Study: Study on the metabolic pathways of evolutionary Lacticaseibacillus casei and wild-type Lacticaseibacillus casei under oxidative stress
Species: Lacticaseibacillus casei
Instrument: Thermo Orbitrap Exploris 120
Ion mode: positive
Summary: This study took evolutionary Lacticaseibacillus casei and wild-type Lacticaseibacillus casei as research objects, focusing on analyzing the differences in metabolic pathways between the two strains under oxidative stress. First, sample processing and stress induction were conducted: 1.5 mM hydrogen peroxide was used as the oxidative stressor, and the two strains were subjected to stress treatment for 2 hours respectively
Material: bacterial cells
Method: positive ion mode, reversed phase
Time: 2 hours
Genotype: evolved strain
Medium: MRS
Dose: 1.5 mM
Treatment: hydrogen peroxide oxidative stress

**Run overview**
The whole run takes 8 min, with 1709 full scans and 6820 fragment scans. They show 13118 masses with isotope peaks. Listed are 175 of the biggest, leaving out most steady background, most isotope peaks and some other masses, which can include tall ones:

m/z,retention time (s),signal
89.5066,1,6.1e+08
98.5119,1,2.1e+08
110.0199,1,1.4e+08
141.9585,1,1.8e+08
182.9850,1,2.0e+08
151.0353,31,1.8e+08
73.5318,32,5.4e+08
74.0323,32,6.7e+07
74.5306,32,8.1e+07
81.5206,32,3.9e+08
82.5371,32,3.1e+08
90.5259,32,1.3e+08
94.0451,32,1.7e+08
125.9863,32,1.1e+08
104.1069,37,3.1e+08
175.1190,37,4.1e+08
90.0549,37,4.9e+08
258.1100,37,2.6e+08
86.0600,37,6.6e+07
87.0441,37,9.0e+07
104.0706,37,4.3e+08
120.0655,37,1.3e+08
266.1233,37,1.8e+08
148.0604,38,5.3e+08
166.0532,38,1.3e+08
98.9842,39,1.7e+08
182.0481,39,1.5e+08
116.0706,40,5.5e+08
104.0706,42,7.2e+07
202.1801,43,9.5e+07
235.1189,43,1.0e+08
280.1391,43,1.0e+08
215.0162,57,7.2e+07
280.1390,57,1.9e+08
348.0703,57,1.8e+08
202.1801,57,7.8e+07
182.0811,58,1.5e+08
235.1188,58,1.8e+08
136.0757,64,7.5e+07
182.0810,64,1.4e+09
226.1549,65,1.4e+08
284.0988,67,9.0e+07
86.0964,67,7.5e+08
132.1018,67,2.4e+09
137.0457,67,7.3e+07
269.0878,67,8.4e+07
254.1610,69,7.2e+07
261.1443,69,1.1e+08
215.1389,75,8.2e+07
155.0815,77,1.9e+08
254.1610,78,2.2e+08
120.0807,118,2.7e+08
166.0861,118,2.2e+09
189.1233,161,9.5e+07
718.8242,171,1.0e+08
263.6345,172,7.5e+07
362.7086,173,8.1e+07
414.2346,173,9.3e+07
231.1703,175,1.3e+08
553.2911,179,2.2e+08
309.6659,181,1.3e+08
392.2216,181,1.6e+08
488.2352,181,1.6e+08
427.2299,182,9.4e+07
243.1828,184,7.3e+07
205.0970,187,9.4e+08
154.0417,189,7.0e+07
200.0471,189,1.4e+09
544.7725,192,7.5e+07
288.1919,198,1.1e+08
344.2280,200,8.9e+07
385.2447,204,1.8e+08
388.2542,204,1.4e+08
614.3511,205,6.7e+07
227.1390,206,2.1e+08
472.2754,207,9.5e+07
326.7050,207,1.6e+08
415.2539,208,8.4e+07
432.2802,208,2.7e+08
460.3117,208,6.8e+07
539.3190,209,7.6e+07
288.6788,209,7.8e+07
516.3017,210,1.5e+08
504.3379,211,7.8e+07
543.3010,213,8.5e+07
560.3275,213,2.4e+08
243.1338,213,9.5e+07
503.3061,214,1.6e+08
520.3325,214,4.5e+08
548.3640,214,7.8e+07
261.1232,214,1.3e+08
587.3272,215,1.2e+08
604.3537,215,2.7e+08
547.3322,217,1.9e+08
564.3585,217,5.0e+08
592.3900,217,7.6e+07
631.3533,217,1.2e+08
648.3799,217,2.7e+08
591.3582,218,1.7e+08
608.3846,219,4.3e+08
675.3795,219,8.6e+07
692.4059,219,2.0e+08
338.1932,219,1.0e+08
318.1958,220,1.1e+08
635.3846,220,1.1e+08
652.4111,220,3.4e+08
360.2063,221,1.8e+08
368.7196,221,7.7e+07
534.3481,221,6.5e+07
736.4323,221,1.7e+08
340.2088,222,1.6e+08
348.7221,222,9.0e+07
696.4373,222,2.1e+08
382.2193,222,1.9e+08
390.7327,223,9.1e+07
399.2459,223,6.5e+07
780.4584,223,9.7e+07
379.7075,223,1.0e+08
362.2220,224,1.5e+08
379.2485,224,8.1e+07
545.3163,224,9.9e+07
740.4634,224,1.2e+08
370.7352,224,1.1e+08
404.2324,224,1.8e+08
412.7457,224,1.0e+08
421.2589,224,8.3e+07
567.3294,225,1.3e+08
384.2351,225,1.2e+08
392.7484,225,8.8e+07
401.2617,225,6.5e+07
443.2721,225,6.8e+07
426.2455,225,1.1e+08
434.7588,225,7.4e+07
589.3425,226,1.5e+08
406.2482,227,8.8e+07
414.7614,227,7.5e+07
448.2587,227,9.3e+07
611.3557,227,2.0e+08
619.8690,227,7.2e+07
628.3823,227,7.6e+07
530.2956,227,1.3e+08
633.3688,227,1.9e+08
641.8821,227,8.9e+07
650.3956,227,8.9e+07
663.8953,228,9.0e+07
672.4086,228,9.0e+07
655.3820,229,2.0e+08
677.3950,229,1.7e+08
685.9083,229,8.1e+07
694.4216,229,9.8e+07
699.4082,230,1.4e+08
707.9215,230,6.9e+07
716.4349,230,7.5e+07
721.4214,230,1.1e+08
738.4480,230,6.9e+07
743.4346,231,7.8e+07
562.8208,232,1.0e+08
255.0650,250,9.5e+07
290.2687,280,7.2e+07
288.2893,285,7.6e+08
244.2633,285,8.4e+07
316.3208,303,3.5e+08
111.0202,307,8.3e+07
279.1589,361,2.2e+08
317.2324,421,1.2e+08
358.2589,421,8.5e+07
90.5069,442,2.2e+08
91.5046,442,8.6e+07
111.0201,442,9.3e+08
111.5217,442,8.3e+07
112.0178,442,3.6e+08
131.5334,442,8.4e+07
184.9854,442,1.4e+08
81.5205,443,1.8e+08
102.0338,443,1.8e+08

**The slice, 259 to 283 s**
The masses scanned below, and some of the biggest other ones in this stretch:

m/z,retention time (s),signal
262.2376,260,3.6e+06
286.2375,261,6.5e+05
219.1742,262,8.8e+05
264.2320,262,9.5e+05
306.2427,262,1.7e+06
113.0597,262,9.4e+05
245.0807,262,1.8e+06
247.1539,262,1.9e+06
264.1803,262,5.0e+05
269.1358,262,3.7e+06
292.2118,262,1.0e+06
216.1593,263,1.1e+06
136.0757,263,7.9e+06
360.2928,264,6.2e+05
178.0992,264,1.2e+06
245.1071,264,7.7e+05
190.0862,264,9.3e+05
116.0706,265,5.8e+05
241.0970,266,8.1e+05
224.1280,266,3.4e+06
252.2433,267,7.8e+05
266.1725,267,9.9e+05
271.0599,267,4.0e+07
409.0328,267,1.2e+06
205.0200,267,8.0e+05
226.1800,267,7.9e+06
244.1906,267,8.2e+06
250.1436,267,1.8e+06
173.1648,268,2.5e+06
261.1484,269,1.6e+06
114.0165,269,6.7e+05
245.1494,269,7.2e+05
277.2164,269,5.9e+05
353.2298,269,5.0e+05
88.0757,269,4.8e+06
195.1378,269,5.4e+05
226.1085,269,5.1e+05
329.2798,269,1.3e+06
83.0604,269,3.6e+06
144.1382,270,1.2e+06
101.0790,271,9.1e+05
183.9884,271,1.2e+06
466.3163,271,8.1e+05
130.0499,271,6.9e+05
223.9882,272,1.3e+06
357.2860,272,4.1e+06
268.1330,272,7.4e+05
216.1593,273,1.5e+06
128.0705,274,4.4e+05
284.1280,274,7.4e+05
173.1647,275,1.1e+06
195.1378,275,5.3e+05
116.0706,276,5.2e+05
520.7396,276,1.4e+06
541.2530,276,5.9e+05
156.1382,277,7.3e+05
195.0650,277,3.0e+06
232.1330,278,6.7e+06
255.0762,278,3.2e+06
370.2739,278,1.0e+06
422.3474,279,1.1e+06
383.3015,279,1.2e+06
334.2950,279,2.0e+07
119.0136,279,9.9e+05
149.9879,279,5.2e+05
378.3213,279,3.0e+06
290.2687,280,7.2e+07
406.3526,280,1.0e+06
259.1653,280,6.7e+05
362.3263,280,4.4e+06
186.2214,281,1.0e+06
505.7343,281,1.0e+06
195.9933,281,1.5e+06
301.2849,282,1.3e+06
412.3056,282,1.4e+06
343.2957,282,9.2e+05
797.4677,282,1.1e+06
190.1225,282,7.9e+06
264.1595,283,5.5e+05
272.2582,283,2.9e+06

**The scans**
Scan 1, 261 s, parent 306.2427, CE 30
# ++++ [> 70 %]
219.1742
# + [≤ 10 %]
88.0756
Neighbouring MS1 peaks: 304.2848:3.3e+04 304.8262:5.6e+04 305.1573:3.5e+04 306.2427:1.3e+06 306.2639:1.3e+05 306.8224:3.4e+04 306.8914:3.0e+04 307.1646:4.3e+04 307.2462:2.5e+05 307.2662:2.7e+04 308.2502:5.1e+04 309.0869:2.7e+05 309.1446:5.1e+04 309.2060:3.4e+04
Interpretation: Ion formula C19H32NO2+; adduct and structure open. Likely class: Benzene and substituted derivatives.
Annotated peaks: 88.0756 C4H10NO+; 219.1742 C15H23O+ (C4H9NO lost)

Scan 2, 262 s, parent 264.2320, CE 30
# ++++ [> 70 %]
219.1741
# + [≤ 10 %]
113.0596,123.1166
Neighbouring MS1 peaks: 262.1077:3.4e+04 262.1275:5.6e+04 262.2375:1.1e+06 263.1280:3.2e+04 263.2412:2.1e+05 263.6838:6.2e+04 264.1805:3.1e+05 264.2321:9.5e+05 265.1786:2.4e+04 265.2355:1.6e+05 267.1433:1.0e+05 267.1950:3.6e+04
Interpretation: Ion formula C17H30NO+; adduct and structure open. Likely class: Benzene and substituted derivatives.
Annotated peaks: 219.1741 C15H23O+ (C2H7N lost)

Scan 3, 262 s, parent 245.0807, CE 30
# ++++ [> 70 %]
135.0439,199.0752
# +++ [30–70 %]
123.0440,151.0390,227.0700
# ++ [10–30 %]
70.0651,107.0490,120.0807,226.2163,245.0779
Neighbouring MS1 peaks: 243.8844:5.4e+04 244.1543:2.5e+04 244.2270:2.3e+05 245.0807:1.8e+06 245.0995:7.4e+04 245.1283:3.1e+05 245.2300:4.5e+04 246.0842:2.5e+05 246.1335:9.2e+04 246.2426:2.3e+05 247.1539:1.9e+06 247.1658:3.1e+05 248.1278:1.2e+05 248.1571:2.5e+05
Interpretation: C14H13O4+ fits the precursor's mass; [M+H]+ of C14H12O4. Structure not assigned.
Annotated peaks: 107.0490 C7H7O+; 123.0440 C7H7O2+; 135.0439 C8H7O2+; 151.0390 C8H7O3+ (C6H6O lost); 199.0752 C13H11O2+ (CH2O2 lost); 227.0700 C14H11O3+ (H2O lost); 245.0779 C14H13O4+ precursor

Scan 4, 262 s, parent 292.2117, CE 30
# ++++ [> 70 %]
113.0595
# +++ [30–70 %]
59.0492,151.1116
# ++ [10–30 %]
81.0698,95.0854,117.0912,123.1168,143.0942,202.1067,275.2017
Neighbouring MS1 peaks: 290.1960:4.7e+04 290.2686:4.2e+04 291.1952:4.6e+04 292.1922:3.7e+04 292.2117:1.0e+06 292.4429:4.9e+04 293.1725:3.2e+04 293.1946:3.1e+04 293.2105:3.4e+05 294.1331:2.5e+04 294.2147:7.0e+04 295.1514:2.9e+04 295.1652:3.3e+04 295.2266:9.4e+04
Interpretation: Tentative composition C14H30NO5+.
Annotated peaks: 59.0492 C3H7O+; 81.0698 C6H9+; 95.0854 C7H11+; 113.0595 C6H9O2+; 117.0912 C6H13O2+; 123.1168 C9H15+; 151.1116 C10H15O+

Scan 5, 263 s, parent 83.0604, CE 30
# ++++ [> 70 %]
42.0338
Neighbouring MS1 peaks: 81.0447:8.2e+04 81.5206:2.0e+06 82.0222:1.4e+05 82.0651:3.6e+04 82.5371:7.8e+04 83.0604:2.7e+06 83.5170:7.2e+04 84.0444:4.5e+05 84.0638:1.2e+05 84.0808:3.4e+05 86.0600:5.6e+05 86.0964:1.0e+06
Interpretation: Ion formula C4H7N2+; adduct and structure open.
Annotated peaks: 42.0338 C2H4N+ (C2H3N lost)

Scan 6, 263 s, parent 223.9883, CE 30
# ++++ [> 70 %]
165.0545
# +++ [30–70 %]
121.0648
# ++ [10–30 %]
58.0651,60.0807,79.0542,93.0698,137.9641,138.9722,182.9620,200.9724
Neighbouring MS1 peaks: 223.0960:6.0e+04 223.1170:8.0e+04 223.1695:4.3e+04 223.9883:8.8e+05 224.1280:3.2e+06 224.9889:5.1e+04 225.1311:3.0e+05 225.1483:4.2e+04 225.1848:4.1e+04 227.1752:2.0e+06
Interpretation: Formula: undetermined. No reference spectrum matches. The spectrum may be mixed.

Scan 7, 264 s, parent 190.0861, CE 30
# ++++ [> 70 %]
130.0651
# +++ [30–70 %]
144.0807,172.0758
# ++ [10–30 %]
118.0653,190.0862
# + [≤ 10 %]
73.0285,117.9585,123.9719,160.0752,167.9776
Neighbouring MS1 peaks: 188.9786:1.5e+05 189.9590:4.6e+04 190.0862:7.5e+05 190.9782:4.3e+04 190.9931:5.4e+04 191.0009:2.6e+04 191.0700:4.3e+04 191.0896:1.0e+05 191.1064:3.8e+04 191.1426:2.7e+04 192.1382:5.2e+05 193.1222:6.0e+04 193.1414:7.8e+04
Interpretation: Likely formula C11H11NO2 ([M+H]+, ion C11H12NO2+). Likely class: Indoles and derivatives.
Chance of each structure for C11H11NO2 [M+H]+: 2-hydroxy-3-(1H-indol-3-yl)propanal, O=CC(O)Cc1c[nH]c2ccccc12 (25%); 2-hydroxy-3-(1H-indol-2-yl)propanal, O=CC(O)Cc1cc2ccccc2[nH]1 (5%); none of these (70%)
Annotated peaks: 118.0653 C8H8N+ (C3H4O2 lost); 130.0651 C9H8N+ (C2H4O2 lost); 144.0807 C10H10N+ (CH2O2 lost); 172.0758 C11H10NO+ (H2O lost); 190.0862 C11H12NO2+ precursor

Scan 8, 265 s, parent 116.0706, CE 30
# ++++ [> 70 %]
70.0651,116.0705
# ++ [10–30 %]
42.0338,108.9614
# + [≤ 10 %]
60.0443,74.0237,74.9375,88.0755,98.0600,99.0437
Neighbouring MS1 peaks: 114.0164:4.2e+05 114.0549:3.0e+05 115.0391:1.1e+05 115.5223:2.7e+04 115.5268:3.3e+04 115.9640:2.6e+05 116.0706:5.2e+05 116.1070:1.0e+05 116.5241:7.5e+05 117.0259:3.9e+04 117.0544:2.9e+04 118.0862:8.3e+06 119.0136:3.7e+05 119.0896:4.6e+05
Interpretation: Likely formula C5H9NO2 ([M+H]+, ion C5H10NO2+).
Chance of each structure for C5H9NO2 [M+H]+: 2-iminopentanoic acid, CCCC(=N)C(=O)O (6%); 2-(propylideneamino)acetic acid, CCC=NCC(=O)O (6%); 3-ethylaziridine-2-carboxylic acid, CCC1NC1C(=O)O (3%); Proline, O=C(O)C1CCCN1 (3%); none of these (82%)
Annotated peaks: 42.0338 C2H4N+ (C3H6O2 lost); 60.0443 C2H6NO+ (C3H4O lost); 70.0651 C4H8N+ (CH2O2 lost); 74.0237 C2H4NO2+ (C3H6 lost); 88.0755 C4H10NO+ (CO lost); 98.0600 C5H8NO+ (H2O lost); 116.0705 C5H10NO2+ precursor

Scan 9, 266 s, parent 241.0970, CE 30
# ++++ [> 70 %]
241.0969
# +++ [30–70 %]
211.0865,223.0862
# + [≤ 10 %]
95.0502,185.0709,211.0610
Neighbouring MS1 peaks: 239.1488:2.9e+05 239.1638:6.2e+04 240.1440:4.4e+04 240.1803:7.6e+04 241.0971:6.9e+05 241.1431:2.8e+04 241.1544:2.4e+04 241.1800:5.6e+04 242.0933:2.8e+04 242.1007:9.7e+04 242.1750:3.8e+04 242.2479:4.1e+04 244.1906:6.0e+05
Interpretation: Likely formula C14H12N2O2 ([M+H]+, ion C14H13N2O2+).
Chance of each structure for C14H12N2O2 [M+H]+: 3-hydroxy-1-(9H-pyrido[3,4-b]indol-1-yl)propan-1-one, O=C(CCO)c1nccc2c1[nH]c1ccccc12 (in silico) (21%); none of these (79%)
Annotated peaks: 185.0709 C11H9N2O+ (C3H4O lost); 211.0865 C13H11N2O+ (CH2O lost); 223.0862 C14H11N2O+ (H2O lost); 241.0969 C14H13N2O2+ precursor

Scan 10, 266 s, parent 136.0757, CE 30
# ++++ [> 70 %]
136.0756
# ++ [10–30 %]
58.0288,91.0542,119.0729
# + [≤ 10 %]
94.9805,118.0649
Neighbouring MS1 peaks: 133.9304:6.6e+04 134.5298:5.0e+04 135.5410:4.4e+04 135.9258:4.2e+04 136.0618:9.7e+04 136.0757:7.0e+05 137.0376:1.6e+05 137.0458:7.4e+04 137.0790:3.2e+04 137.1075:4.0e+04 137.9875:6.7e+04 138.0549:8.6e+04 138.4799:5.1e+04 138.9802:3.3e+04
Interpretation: Ion formula C8H10NO+; adduct and structure open.
Annotated peaks: 58.0288 C2H4NO+ (C6H6 lost); 91.0542 C7H7+ (CH3NO lost); 118.0649 C8H8N+ (H2O lost); 119.0729 C8H9N+•; 136.0756 C8H10NO+ precursor

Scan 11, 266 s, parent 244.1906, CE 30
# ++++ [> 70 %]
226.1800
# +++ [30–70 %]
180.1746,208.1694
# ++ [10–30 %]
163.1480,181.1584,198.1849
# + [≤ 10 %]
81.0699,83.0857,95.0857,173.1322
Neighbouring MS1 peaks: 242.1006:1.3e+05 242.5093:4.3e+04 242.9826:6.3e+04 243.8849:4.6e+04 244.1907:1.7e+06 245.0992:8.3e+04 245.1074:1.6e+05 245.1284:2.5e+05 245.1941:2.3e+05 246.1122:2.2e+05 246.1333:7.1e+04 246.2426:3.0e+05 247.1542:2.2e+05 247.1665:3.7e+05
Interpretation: Likely formula C13H25NO3 ([M+H]+, ion C13H26NO3+). Likely class: Fatty Acyls.
Chance of each structure for C13H25NO3 [M+H]+: 13-amino-13-oxotridecanoic acid, NC(=O)CCCCCCCCCCCC(=O)O (in silico) (21%); none of these (79%)
Annotated peaks: 81.0699 C6H9+; 83.0857 C6H11+; 95.0857 C7H11+; 163.1480 C12H19+; 173.1322 C13H17+; 180.1746 C12H22N+ (CH2O2 + H2O lost); 181.1584 C12H21O+ (CH5NO2 lost); 198.1849 C12H24NO+ (CH2O2 lost); 208.1694 C13H22NO+ (2 H2O lost); 226.1800 C13H24NO2+ (H2O lost)

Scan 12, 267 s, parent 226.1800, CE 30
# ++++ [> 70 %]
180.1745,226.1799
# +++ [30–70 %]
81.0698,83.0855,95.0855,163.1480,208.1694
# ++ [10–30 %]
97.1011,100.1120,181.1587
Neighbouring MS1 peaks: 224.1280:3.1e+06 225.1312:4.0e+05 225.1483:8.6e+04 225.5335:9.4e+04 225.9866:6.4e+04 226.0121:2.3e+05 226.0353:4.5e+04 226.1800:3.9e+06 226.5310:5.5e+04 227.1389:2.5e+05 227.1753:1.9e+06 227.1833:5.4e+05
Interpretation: Comes out with scan 11, and together they fit one molecule, C13H25NO3, as [M+H]+ there and [M+H-H2O]+ here. That would make the ion C13H24NO2+.
Annotated peaks: 81.0698 C6H9+; 83.0855 C6H11+; 95.0855 C7H11+; 97.1011 C7H13+; 100.1120 C6H14N+; 163.1480 C12H19+ (CH5NO2 lost); 180.1745 C12H22N+ (CH2O2 lost); 181.1587 C12H21O+ (CH3NO lost); 208.1694 C13H22NO+ (H2O lost); 226.1799 C13H24NO2+ precursor

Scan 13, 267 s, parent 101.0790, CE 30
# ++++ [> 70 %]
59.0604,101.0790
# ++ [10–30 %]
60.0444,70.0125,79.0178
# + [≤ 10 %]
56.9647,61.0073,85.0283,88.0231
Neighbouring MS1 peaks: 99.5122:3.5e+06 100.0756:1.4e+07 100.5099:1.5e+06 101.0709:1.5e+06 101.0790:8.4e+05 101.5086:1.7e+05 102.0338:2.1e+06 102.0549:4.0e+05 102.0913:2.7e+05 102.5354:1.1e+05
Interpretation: Formula: undetermined. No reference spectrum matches. The spectrum may be mixed.

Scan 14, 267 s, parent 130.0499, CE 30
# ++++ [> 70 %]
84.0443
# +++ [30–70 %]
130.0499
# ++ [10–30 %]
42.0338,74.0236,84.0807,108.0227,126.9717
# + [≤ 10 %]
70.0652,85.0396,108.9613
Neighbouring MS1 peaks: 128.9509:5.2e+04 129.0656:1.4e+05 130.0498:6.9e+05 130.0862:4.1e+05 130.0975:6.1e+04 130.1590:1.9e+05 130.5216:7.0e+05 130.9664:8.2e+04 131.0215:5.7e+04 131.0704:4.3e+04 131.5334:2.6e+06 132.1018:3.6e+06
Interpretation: [M+H]+ of C5H7NO3; best candidate, uncertain: Pyroglutamic acid, O=C1CCC(C(=O)O)N1. Likely class: Carboxylic acids and derivatives. The spectrum may be mixed.
Chance of each structure for C5H7NO3 [M+H]+: Pyroglutamic acid, O=C1CCC(C(=O)O)N1 (59%); none of these (41%)
Annotated peaks: 42.0338 C2H4N+ (C3H4O3 lost); 74.0236 C2H4NO2+ (C3H4O lost); 84.0443 C4H6NO+ (CH2O2 lost); 130.0499 C5H8NO3+ precursor

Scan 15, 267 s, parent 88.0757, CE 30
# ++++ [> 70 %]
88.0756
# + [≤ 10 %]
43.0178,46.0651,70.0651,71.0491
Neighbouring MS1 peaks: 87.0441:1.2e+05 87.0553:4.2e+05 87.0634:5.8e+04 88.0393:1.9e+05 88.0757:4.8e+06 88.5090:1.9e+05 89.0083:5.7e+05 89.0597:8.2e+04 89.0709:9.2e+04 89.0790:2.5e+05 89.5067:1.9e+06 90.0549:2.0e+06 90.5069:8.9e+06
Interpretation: Ion formula C4H10NO+; adduct and structure open. May be an in-source fragment.
Annotated peaks: 43.0178 C2H3O+ (C2H7N lost); 46.0651 C2H8N+ (C2H2O lost); 70.0651 C4H8N+ (H2O lost); 71.0491 C4H7O+ (NH3 lost); 88.0756 C4H10NO+ precursor

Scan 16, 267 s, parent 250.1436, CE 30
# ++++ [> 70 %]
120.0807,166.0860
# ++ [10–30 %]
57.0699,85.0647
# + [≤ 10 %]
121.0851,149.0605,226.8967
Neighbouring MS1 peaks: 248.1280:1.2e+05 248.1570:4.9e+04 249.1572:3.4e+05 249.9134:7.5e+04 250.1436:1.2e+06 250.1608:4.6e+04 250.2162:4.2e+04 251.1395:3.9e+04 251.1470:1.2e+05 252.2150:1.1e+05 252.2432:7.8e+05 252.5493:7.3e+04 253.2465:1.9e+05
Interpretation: Ion formula C14H20NO3+; adduct and structure open. Likely class: Carboxylic acids and derivatives.
Annotated peaks: 57.0699 C4H9+; 85.0647 C5H9O+; 120.0807 C8H10N+; 166.0860 C9H12NO2+ (C5H8O lost)

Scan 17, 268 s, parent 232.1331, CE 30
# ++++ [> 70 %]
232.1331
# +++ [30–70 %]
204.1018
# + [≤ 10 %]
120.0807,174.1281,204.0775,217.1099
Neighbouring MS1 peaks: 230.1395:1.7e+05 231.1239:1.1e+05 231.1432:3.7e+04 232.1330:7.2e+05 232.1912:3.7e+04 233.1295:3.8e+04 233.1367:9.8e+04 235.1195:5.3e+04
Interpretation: Ion formula C14H18NO2+; adduct and structure open.
Annotated peaks: 204.1018 C12H14NO2+ (C2H4 lost); 232.1331 C14H18NO2+ precursor

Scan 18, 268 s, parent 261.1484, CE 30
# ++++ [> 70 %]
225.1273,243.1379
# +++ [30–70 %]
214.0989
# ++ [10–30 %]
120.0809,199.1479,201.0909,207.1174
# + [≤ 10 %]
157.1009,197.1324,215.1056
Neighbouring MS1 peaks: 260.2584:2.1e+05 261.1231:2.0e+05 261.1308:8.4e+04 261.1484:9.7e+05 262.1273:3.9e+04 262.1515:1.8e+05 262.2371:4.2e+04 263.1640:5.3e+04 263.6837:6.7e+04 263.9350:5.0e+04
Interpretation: The ion is best explained as C16H21O3+.
Annotated peaks: 157.1009 C12H13+; 197.1324 C15H17+ (CH2O2 + H2O lost); 199.1479 C15H19+ (CH2O3 lost); 201.0909 C13H13O2+ (C3H8O lost); 207.1174 C16H15+ (3 H2O lost); 214.0989 C14H14O2+•; 215.1056 C14H15O2+ (C2H6O lost); 225.1273 C16H17O+ (2 H2O lost); 243.1379 C16H19O2+ (H2O lost)

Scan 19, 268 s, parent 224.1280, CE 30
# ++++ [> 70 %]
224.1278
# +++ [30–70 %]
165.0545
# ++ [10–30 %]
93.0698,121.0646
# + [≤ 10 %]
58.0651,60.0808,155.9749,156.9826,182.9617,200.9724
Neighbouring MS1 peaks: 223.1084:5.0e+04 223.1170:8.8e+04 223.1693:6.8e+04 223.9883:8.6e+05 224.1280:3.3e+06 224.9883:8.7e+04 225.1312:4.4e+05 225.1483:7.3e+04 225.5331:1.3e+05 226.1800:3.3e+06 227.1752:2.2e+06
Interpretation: Ion formula C12H18NO3+; adduct and structure open.
Annotated peaks: 58.0651 C3H8N+; 60.0808 C3H10N+; 93.0698 C7H9+; 121.0646 C8H9O+; 165.0545 C9H9O3+ (C3H9N lost); 224.1278 C12H18NO3+ precursor

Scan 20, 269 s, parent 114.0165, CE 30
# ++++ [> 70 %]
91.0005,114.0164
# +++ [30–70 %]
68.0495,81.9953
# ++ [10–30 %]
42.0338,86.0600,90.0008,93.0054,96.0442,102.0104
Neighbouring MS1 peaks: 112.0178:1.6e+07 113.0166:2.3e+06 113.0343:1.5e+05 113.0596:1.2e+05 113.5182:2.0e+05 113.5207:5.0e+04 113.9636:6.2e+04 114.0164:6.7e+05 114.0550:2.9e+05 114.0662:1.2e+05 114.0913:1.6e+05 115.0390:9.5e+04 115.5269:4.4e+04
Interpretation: By mass alone: 42.0338 C2H4N+. Formula: undetermined. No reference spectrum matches. The spectrum may be mixed.

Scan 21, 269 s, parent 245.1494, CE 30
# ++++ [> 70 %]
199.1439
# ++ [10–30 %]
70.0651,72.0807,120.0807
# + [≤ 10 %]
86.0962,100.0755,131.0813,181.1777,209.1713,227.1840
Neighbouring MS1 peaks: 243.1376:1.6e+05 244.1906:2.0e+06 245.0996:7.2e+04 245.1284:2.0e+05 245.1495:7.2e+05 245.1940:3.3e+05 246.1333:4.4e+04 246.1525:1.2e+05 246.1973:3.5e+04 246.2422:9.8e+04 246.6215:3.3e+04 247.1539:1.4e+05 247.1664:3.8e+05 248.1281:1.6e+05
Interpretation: Likely formula C11H20N2O4 ([M+H]+, ion C11H21N2O4+). Likely class: Carboxylic acids and derivatives.
Annotated peaks: 70.0651 C4H8N+; 72.0807 C4H10N+; 100.0755 C5H10NO+; 120.0807 C8H10N+; 131.0813 C5H11N2O2+; 199.1439 C10H19N2O2+ (CH2O2 lost)

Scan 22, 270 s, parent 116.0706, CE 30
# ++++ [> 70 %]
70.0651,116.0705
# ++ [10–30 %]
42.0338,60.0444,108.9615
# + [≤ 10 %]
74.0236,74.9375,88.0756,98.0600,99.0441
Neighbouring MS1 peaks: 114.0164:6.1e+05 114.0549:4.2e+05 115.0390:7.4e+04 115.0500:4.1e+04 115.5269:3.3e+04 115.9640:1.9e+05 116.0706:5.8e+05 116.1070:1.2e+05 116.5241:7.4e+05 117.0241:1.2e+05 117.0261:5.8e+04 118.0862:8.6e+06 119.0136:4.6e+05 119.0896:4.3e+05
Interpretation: Likely formula C5H9NO2 ([M+H]+, ion C5H10NO2+).
Chance of each structure for C5H9NO2 [M+H]+: 2-iminopentanoic acid, CCCC(=N)C(=O)O (10%); 2-(prop-1-enylamino)acetic acid, CC=CNCC(=O)O (7%); 3-ethylaziridine-2-carboxylic acid, CCC1NC1C(=O)O (5%); 2-imino-3-methylbutanoic acid, CC(C)C(=N)C(=O)O (4%); Proline, O=C(O)C1CCCN1 (4%); none of these (70%)
Annotated peaks: 42.0338 C2H4N+ (C3H6O2 lost); 60.0444 C2H6NO+ (C3H4O lost); 70.0651 C4H8N+ (CH2O2 lost); 74.0236 C2H4NO2+ (C3H6 lost); 88.0756 C4H10NO+ (CO lost); 98.0600 C5H8NO+ (H2O lost); 99.0441 C5H7O2+ (NH3 lost); 116.0705 C5H10NO2+ precursor

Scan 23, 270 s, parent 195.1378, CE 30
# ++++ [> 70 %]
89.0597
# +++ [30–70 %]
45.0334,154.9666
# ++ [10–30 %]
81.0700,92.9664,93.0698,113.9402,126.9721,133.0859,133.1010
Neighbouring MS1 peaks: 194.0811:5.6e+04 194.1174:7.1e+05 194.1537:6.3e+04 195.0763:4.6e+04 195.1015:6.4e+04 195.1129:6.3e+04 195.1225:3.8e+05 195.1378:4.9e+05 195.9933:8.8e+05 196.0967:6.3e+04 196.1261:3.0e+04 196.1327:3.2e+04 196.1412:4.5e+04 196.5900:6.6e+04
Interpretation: Ion formula C12H19O2+; adduct and structure open.
Chance of each structure for C12H18O2 [M+H]+: C=C(C)C1CC=C(C)C(OC(C)=O)C1 (11%); Cnidilide, CCCCC1OC(=O)C2C=CCCC12 (5%); none of these (84%)
Annotated peaks: 45.0334 C2H5O+; 81.0700 C6H9+; 93.0698 C7H9+; 133.1010 C10H13+ (C2H6O2 lost)

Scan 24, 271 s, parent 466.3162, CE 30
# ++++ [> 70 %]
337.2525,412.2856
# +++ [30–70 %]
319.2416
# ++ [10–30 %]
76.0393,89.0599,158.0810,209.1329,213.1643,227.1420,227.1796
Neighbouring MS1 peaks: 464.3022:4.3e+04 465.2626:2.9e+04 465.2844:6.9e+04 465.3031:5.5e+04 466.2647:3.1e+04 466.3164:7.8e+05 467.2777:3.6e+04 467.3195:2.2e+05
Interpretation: Putatively glycocholic acid (C26H43NO6, [M+H]+): C(=O)(O)CNC(=O)CCC(C)C1CCC2C3C(O)CC4CC(O)CCC4(C)C3CC(O)C12C Regioisomers cannot be ruled out by MS2. (Lipids and lipid-like molecules / Steroids and steroid derivatives).
Annotated peaks: 76.0393 C2H6NO2+; 158.0810 C7H12NO3+ (piece *C(C)CCC(=O)NCC(=O)O); 209.1329 C16H17+; 213.1643 C16H21+; 227.1420 C16H19O+; 227.1796 C17H23+; 319.2416 C24H31+; 337.2525 C24H33O+; 412.2856 C26H38NO3+ (3 H2O lost)

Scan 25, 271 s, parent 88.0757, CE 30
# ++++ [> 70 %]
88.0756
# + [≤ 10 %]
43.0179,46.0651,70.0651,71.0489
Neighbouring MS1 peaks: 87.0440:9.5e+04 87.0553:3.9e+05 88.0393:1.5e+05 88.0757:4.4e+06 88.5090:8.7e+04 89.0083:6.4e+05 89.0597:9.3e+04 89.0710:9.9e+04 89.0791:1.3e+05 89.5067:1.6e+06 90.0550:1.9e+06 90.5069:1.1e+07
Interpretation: Ion formula C4H10NO+; adduct and structure open. May be an in-source fragment.
Annotated peaks: 43.0179 C2H3O+ (C2H7N lost); 46.0651 C2H8N+ (C2H2O lost); 70.0651 C4H8N+ (H2O lost); 71.0489 C4H7O+ (NH3 lost); 88.0756 C4H10NO+ precursor

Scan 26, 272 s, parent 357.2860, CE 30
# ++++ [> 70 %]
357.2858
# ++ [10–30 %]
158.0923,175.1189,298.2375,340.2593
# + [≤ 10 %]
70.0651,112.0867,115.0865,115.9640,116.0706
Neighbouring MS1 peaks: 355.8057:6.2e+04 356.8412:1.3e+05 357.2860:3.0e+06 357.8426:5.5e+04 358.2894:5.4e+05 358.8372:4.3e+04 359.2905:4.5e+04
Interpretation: [M+H]+ of Arg-C12:0 (C18H36N4O3); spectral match. CCCCCCCCCCCC(=O)NC(CCCNC(=N)N)C(=O)O The spectrum does not place double bonds or branches. Compound class: Organic acids and derivatives > Carboxylic acids and derivatives.
Annotated peaks: 70.0651 C4H8N+; 112.0867 C5H10N3+; 115.0865 C5H11N2O+; 116.0706 C5H10NO2+; 158.0923 C6H12N3O2+; 175.1189 C6H15N4O2+; 298.2375 C17H32NO3+ (CH5N3 lost); 340.2593 C18H34N3O3+ (NH3 lost); 357.2858 C18H37N4O3+ precursor

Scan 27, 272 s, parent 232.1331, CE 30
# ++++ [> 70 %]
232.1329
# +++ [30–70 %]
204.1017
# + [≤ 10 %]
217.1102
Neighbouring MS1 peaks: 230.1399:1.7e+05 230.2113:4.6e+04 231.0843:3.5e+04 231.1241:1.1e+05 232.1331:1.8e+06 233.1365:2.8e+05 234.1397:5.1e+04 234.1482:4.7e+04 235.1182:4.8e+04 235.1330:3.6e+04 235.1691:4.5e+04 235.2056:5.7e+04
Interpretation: Ion formula C14H18NO2+; adduct and structure open.
Annotated peaks: 204.1017 C12H14NO2+ (C2H4 lost); 232.1329 C14H18NO2+ precursor

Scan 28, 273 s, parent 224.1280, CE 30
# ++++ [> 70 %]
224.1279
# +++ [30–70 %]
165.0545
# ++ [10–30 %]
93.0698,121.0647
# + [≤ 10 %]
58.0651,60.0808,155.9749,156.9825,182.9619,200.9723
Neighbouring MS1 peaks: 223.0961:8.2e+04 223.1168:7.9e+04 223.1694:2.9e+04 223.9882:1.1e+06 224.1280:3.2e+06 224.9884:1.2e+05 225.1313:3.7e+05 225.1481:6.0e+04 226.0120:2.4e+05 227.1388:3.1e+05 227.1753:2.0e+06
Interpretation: Ion formula C12H18NO3+; adduct and structure open.
Annotated peaks: 58.0651 C3H8N+; 60.0808 C3H10N+; 93.0698 C7H9+; 121.0647 C8H9O+; 165.0545 C9H9O3+ (C3H9N lost); 224.1279 C12H18NO3+ precursor

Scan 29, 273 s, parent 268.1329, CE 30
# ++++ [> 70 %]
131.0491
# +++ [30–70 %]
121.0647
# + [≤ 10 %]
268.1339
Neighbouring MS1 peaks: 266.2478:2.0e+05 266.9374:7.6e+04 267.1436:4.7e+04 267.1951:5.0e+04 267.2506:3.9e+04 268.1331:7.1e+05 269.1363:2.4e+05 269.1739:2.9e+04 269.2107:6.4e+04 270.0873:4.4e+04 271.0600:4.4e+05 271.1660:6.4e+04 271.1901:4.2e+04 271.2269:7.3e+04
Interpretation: Ion formula C17H18NO2+; adduct and structure open. Likely class: Cinnamic acids and derivatives.
Annotated peaks: 121.0647 C8H9O+; 131.0491 C9H7O+; 268.1339 C17H18NO2+ precursor

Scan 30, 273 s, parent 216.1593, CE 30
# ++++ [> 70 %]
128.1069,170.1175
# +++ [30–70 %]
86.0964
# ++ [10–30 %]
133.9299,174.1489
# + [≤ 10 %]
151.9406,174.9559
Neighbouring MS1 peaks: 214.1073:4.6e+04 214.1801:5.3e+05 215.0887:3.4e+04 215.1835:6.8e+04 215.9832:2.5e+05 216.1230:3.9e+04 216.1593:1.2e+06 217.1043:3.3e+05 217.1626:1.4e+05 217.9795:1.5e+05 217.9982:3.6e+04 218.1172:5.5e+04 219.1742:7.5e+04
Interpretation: C11H21NO3, seen as [M+H]+; assigned to Ethyl 3-(N-butylacetamido)propionate, CCCCN(CCC(=O)OCC)C(C)=O. Likely class: Carboxylic acids and derivatives.
Chance of each structure for C11H21NO3 [M+H]+: Ethyl 3-(N-butylacetamido)propionate, CCCCN(CCC(=O)OCC)C(C)=O (95%); none of these (5%)
Annotated peaks: 86.0964 C5H12N+; 128.1069 C7H14NO+ (piece *CN(CCCC)C(C)=O); 170.1175 C9H16NO2+ (C2H6O lost); 174.1489 C9H20NO2+ (C2H2O lost)

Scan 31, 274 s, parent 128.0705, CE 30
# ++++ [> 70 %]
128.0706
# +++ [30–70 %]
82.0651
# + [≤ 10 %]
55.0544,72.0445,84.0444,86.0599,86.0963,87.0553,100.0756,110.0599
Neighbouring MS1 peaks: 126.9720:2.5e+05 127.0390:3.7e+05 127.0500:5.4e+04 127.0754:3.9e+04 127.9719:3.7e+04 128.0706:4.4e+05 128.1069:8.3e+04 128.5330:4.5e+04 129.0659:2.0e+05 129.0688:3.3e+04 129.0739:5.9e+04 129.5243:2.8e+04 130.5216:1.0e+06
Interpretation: Ion formula C6H10NO2+; adduct and structure open.
Annotated peaks: 82.0651 C5H8N+ (CH2O2 lost); 84.0444 C4H6NO+ (C2H4O lost); 86.0599 C4H8NO+ (C2H2O lost); 100.0756 C5H10NO+ (CO lost); 110.0599 C6H8NO+ (H2O lost); 128.0706 C6H10NO2+ precursor

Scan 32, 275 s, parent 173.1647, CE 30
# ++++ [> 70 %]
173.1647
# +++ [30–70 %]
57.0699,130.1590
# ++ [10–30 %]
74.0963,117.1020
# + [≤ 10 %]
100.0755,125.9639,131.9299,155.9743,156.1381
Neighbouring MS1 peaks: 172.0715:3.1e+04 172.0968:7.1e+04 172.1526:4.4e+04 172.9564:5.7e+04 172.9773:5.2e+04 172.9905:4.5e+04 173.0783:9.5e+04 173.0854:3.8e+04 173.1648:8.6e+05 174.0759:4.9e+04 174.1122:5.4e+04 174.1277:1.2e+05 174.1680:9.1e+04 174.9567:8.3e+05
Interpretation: Likely formula C9H20N2O ([M+H]+, ion C9H21N2O+). Likely class: Organic carbonic acids and derivatives.
Chance of each structure for C9H20N2O [M+H]+: 1,1-dibutylurea, CCCCN(CCCC)C(N)=O (26%); none of these (74%)
Annotated peaks: 57.0699 C4H9+; 74.0963 C4H12N+ (C5H9NO lost); 100.0755 C5H10NO+ (C4H11N lost); 117.1020 C5H13N2O+ (C4H8 lost); 130.1590 C8H20N+ (HNCO lost); 156.1381 C9H18NO+ (NH3 lost); 173.1647 C9H21N2O+ precursor

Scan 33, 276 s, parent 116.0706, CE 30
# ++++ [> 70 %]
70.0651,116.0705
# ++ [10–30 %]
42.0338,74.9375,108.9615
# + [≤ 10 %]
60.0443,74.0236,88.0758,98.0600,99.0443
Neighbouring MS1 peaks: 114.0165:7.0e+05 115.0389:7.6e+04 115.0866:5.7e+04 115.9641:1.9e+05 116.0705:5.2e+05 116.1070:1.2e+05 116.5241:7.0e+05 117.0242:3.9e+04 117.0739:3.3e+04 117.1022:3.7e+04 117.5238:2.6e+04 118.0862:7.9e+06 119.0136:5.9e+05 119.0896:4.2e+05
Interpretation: Likely formula C5H9NO2 ([M+H]+, ion C5H10NO2+). Likely class: Carboxylic acids and derivatives.
Annotated peaks: 42.0338 C2H4N+ (C3H6O2 lost); 60.0443 C2H6NO+ (C3H4O lost); 70.0651 C4H8N+ (CH2O2 lost); 74.0236 C2H4NO2+ (C3H6 lost); 88.0758 C4H10NO+ (CO lost); 98.0600 C5H8NO+ (H2O lost); 116.0705 C5H10NO2+ precursor

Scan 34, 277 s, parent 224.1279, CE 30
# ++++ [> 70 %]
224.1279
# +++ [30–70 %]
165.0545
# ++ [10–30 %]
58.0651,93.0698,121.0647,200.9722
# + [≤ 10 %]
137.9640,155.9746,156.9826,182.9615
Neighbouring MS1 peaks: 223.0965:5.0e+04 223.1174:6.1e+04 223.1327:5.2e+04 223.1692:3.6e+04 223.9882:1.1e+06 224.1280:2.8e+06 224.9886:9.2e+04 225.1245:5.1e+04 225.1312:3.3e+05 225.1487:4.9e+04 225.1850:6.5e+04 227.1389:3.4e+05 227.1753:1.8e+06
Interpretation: Ion formula C12H18NO3+; adduct and structure open.
Annotated peaks: 58.0651 C3H8N+; 93.0698 C7H9+; 121.0647 C8H9O+; 165.0545 C9H9O3+ (C3H9N lost); 224.1279 C12H18NO3+ precursor

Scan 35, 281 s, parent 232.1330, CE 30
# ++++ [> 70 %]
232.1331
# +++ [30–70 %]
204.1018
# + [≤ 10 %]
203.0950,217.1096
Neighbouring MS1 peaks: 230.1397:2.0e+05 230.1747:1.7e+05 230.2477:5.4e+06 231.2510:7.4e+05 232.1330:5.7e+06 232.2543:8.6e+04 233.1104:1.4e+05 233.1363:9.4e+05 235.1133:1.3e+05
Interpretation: Ion formula C14H18NO2+; adduct and structure open.
Annotated peaks: 204.1018 C12H14NO2+ (C2H4 lost); 232.1331 C14H18NO2+ precursor

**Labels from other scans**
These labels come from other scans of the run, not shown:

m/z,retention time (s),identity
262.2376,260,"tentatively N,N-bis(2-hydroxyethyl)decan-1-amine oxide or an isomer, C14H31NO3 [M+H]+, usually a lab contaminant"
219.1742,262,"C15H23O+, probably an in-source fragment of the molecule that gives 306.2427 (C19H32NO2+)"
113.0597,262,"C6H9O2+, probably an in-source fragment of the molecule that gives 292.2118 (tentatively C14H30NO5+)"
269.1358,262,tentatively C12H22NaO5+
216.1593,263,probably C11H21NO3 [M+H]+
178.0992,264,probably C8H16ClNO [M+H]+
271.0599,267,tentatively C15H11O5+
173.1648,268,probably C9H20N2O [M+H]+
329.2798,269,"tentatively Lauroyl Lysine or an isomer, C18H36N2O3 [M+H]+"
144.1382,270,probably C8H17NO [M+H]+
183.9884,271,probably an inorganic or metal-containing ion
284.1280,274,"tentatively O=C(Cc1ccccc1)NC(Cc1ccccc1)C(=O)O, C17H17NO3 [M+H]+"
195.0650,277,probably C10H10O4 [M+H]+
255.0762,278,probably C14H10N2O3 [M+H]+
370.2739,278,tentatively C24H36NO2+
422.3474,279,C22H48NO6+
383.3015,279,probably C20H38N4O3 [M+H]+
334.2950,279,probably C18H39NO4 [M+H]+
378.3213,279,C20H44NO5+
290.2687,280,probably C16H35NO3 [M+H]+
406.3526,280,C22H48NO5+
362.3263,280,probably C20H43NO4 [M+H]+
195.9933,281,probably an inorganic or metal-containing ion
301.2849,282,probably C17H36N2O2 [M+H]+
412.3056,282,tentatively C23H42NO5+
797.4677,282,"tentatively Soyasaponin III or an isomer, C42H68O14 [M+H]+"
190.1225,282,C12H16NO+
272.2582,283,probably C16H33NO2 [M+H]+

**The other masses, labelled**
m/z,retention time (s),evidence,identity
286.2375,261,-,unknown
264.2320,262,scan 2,C17H30NO+
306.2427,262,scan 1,C19H32NO2+
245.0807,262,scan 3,probably C14H12O4 [M+H]+
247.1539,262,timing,probably [M+H]+ of the molecule that gives 269.1358 (tentatively C12H22O5)
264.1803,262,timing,probably [M+NH4]+ of the molecule that gives 269.1358 (tentatively C12H22O5)
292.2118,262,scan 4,tentatively C14H30NO5+
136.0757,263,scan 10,C8H10NO+
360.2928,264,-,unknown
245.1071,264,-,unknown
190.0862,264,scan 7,probably C11H11NO2 [M+H]+
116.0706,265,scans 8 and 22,probably C5H9NO2 [M+H]+
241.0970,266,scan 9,probably C14H12N2O2 [M+H]+
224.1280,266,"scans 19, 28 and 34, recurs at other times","C12H18NO3+ (perhaps background, or a peak's tail)"
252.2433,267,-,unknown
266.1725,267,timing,probably [M+Na]+ of the molecule that gives 244.1906 (C13H25NO3)
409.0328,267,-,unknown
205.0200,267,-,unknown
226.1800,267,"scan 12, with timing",probably [M+H-H2O]+ of the molecule that gives 244.1906 (C13H25NO3)
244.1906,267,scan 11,probably C13H25NO3 [M+H]+
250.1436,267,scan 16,C14H20NO3+
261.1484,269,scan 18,C16H21O3+
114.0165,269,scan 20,unknown
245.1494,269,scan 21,probably C11H20N2O4 [M+H]+
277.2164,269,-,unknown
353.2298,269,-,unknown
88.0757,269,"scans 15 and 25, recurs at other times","C4H10NO+ (perhaps background, or a peak's tail)"
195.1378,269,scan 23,C12H19O2+
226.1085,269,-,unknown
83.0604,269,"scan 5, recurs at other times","C4H7N2+ (perhaps background, or a peak's tail)"
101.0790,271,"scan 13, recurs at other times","unknown (perhaps background, or a peak's tail)"
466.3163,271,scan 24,"putatively glycocholic acid, C26H43NO6 [M+H]+"
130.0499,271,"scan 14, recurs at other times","tentatively Pyroglutamic acid, C5H7NO3 [M+H]+ (the spectrum may be mixed) (perhaps background, or a peak's tail)"
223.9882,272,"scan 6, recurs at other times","unknown (perhaps background, or a peak's tail)"
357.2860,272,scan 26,"putatively Arg-C12:0 or an isomer, C18H36N4O3 [M+H]+"
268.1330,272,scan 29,C17H18NO2+
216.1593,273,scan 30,"Ethyl 3-(N-butylacetamido)propionate, C11H21NO3 [M+H]+"
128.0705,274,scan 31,C6H10NO2+
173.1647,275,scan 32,probably C9H20N2O [M+H]+
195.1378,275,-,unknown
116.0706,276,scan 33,probably C5H9NO2 [M+H]+
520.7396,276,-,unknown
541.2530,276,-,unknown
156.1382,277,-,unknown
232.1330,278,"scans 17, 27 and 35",C14H18NO2+
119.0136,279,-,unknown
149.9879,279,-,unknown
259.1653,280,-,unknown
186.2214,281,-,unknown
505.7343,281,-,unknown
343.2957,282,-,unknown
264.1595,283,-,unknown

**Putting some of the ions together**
- At 262 s, 3 masses probably come from one molecule, C12H22O5: 269.1358 [M+Na]+, 247.1539 [M+H]+ and 264.1803 [M+NH4]+.
- At 267 s, 3 masses probably come from one molecule, C13H25NO3: 244.1906 [M+H]+, 266.1725 [M+Na]+ and 226.1800 [M+H-H2O]+.